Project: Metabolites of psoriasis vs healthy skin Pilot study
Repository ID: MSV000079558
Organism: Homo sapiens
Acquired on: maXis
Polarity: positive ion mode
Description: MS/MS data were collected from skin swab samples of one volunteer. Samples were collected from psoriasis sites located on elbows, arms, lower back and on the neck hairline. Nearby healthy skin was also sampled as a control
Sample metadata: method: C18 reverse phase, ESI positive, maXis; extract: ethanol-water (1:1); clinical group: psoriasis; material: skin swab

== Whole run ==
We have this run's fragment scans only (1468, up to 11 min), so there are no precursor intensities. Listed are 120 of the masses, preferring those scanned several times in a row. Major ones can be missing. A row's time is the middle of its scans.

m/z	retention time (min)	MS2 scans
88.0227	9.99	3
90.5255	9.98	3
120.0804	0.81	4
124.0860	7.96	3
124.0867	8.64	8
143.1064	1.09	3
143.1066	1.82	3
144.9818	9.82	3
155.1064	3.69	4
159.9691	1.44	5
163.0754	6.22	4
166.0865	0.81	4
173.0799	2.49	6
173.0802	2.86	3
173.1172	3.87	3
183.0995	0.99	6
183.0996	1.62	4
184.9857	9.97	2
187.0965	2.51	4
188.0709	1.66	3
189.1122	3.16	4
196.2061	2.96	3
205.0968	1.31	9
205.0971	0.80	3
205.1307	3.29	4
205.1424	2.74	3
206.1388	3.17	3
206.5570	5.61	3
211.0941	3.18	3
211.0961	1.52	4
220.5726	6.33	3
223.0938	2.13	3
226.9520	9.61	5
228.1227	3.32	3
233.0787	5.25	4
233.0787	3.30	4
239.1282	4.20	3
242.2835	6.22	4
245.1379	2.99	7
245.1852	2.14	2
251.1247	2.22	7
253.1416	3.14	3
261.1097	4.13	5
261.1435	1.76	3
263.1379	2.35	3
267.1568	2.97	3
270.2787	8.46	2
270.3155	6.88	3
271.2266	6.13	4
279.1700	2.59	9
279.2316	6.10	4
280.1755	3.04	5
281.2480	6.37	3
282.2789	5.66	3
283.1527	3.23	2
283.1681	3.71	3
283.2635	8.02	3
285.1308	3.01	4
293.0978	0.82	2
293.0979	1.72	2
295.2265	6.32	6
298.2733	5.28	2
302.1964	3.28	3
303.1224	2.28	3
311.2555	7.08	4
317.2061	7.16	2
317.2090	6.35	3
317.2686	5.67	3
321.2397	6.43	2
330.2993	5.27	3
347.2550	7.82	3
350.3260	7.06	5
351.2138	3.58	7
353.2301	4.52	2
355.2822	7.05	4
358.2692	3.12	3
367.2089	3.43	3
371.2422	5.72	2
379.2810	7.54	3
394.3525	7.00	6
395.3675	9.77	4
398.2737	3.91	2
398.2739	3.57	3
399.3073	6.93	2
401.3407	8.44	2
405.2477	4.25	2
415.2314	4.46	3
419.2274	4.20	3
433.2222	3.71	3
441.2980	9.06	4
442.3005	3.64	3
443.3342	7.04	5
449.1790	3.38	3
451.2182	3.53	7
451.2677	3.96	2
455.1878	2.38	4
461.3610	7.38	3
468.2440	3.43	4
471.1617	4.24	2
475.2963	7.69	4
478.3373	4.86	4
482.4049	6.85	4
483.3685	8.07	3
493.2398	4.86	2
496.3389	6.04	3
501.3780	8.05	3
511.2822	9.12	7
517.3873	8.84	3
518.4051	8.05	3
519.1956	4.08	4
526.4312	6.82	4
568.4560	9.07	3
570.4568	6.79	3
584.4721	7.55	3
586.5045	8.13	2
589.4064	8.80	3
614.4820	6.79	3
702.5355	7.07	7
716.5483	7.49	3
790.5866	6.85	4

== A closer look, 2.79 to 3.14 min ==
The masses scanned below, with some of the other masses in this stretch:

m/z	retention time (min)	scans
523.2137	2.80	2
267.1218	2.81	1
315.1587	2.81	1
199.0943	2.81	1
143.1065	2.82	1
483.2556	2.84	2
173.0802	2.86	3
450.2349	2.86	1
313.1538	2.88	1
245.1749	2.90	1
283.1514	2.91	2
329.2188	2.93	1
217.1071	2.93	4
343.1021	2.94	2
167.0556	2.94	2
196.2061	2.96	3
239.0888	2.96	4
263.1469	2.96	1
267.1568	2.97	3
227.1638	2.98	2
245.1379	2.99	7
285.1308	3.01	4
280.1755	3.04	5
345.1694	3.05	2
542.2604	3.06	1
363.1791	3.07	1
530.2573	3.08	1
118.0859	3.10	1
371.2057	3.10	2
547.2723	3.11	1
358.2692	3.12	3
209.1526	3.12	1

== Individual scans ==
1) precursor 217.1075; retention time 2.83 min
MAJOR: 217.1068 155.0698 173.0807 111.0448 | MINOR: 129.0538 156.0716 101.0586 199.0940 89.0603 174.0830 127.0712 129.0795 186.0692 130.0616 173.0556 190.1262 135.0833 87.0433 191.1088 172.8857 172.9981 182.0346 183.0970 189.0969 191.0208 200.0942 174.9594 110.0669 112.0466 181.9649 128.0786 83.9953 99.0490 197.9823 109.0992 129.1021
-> Best ion formula, uncertain: C10H17O5+. This scan alone may not settle the call.
Annotated peaks: 87.0433: C4H7O2+; 89.0603: C4H9O2+; 111.0448: C6H7O2+; 129.0538: C6H9O3+ (loss of C4H8O2); 155.0698: C8H11O3+ (loss of C2H6O2); 173.0807: C8H13O4+ (loss of C2H4O); 217.1068: precursor

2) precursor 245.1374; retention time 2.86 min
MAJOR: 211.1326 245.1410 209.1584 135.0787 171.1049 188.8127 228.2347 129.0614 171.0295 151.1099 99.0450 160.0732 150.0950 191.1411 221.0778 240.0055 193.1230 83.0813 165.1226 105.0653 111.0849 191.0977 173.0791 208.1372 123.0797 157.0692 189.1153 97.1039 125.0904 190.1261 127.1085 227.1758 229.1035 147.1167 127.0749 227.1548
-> Fragments with one fitting formula: 165.1226 C6H17N2O3+, 147.1167 C11H15+.

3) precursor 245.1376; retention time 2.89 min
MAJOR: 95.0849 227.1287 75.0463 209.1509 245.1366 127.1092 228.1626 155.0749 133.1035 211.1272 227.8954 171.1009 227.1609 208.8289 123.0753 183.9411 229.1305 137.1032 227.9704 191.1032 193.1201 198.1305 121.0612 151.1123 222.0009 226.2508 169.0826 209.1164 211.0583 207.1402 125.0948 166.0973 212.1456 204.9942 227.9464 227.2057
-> Mass differences fit 2 H2O to 209.1164. Fragments with one fitting formula: 166.0973 C8H12N3O+, 151.1123 C10H15O+, 95.0849 C7H11+.

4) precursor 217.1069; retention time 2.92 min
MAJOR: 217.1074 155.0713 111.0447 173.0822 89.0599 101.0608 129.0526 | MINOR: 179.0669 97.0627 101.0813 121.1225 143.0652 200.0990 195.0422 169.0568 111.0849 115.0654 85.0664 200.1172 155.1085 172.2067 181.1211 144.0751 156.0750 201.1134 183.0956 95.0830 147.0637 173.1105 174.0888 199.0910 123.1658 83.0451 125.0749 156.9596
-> Ion formula C10H17O5+; adduct and structure open. This scan alone may not settle the call.

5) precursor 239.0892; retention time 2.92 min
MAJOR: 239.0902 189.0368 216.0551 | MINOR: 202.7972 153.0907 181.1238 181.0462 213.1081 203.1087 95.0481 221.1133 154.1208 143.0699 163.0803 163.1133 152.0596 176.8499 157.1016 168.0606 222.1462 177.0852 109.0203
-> Best ion formula, uncertain: C10H16NaO5+. This ion alone may not settle the call.

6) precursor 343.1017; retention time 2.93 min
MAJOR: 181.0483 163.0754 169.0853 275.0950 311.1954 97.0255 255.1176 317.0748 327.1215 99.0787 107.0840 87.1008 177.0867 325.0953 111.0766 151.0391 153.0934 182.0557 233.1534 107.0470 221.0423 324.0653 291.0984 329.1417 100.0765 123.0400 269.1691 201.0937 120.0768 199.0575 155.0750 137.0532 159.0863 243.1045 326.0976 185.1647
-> Best ion formula, uncertain: C15H19O9+. This scan alone may not settle the call. Much of the strong signal is not assigned to this ion.

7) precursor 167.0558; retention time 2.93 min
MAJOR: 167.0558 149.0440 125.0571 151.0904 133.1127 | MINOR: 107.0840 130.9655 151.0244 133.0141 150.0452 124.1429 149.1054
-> Best ion formula, uncertain: C5H11O6+.
Annotated peaks: 133.0141: C4H5O5+; 149.0440: C5H9O5+ (loss of H2O); 151.0244: C4H7O6+ (loss of CH4); 167.0558: precursor
Chance of each structure for C5H10O6 [M+H]+: Xylonic acid, O=C(O)C(O)C(O)C(O)CO: 18%; not listed: 82%

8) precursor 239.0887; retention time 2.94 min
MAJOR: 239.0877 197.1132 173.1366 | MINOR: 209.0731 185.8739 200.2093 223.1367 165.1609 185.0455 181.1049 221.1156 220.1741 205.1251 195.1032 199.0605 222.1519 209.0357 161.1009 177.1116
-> Ion formula C10H16NaO5+; adduct and structure open. This ion alone may not settle the call.

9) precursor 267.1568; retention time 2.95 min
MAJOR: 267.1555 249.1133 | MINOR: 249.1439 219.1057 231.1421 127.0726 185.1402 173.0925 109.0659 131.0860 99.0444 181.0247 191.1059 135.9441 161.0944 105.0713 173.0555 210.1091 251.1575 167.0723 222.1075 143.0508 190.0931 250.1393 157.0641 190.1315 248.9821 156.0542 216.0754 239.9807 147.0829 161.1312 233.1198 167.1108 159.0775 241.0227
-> Best ion formula, uncertain: C13H24NaO4+. This ion alone may not settle the call.

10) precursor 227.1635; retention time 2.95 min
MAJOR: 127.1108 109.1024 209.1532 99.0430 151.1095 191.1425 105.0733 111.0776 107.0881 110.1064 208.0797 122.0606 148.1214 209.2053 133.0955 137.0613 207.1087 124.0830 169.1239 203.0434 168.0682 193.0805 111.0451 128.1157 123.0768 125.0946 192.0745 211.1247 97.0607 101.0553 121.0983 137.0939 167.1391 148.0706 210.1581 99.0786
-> Best ion formula, uncertain: C13H23O3+. This scan alone may not settle the call. Much of the strong signal is not assigned to this ion.

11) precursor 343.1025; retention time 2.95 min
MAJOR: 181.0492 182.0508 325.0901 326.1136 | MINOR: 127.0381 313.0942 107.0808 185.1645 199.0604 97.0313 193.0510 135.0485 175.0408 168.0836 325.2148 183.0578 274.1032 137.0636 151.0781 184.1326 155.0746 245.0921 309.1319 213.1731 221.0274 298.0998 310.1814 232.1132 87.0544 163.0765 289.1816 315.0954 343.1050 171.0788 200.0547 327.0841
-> C15H19O9+; most likely C15H18O9 as [M+H]+. No structure assigned.
Annotated peaks: 127.0381: C6H7O3+; 181.0492: C9H9O4+; 199.0604: C9H11O5+; 343.1050: precursor

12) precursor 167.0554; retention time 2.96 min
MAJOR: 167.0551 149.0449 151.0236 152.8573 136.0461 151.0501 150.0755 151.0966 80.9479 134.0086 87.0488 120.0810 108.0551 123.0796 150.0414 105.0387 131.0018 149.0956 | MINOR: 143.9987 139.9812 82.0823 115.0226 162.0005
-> Mass differences fit H2O to 149.0449. Fragments with one fitting formula: 108.0551 C5H6N3+.

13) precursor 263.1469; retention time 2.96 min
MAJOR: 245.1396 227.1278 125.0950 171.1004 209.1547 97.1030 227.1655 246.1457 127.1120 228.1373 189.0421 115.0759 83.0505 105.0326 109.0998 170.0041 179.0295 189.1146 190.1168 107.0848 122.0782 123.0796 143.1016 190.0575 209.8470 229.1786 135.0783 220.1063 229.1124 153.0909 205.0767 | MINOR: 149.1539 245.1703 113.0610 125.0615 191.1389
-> Best ion formula, uncertain: C8H19N6O4+. The call may need more than this one scan.

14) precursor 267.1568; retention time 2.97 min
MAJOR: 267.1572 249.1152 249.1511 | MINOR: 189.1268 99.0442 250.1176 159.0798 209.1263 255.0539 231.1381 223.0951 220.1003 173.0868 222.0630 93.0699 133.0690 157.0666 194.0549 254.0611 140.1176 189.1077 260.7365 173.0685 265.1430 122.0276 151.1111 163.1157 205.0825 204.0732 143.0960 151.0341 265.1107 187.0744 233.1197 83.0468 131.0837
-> Best ion formula, uncertain: C13H24NaO4+. This ion alone may not settle the call.

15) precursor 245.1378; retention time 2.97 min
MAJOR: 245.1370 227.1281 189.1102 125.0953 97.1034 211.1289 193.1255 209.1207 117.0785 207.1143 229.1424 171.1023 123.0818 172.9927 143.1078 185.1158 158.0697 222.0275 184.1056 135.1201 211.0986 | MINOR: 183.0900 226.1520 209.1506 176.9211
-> Ion formula C12H21O5+; adduct and structure open. This scan alone may not settle the call.

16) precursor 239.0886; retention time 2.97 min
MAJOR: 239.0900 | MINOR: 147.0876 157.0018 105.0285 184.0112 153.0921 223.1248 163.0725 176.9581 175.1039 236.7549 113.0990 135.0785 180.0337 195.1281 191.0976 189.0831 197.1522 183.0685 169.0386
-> Ion formula C10H16NaO5+; adduct and structure open. This ion alone may not settle the call.

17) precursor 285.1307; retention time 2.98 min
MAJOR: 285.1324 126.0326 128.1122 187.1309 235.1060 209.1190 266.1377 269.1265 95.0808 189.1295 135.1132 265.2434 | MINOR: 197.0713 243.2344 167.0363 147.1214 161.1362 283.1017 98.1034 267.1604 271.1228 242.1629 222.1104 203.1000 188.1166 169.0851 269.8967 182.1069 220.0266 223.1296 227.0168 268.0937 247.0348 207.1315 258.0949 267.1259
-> Best ion formula, uncertain: C12H22NaO6+. This ion alone may not settle the call.

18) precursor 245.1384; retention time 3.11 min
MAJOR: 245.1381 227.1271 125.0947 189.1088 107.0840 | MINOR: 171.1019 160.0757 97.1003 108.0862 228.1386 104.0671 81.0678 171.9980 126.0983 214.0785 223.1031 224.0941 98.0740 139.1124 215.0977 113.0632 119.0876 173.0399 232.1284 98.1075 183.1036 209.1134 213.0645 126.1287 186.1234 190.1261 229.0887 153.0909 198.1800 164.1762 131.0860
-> Ion formula C12H21O5+; adduct and structure open.

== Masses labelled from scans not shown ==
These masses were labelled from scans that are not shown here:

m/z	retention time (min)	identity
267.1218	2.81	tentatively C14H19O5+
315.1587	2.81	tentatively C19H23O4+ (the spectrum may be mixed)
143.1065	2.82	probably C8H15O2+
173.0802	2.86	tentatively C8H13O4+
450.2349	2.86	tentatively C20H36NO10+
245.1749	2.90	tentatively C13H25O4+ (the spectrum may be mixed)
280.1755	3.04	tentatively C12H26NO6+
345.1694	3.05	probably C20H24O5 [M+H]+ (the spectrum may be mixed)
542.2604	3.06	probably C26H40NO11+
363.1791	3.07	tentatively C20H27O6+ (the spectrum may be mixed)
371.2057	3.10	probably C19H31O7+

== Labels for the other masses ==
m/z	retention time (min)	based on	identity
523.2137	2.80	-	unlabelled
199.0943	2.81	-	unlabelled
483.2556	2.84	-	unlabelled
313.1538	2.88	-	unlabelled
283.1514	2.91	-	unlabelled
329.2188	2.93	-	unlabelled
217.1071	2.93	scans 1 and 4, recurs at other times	tentatively C10H17O5+ (perhaps background, or a peak's tail)
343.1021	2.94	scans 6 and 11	probably C15H18O9 [M+H]+
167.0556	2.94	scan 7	tentatively C5H11O6+
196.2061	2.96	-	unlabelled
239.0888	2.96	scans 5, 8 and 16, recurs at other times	tentatively C10H16NaO5+ (perhaps background, or a peak's tail)
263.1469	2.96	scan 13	tentatively C8H19N6O4+
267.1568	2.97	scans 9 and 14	tentatively C13H24NaO4+
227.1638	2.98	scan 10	tentatively C13H23O3+ (the spectrum may be mixed)
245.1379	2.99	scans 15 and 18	probably C12H21O5+
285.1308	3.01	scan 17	tentatively C12H22NaO6+
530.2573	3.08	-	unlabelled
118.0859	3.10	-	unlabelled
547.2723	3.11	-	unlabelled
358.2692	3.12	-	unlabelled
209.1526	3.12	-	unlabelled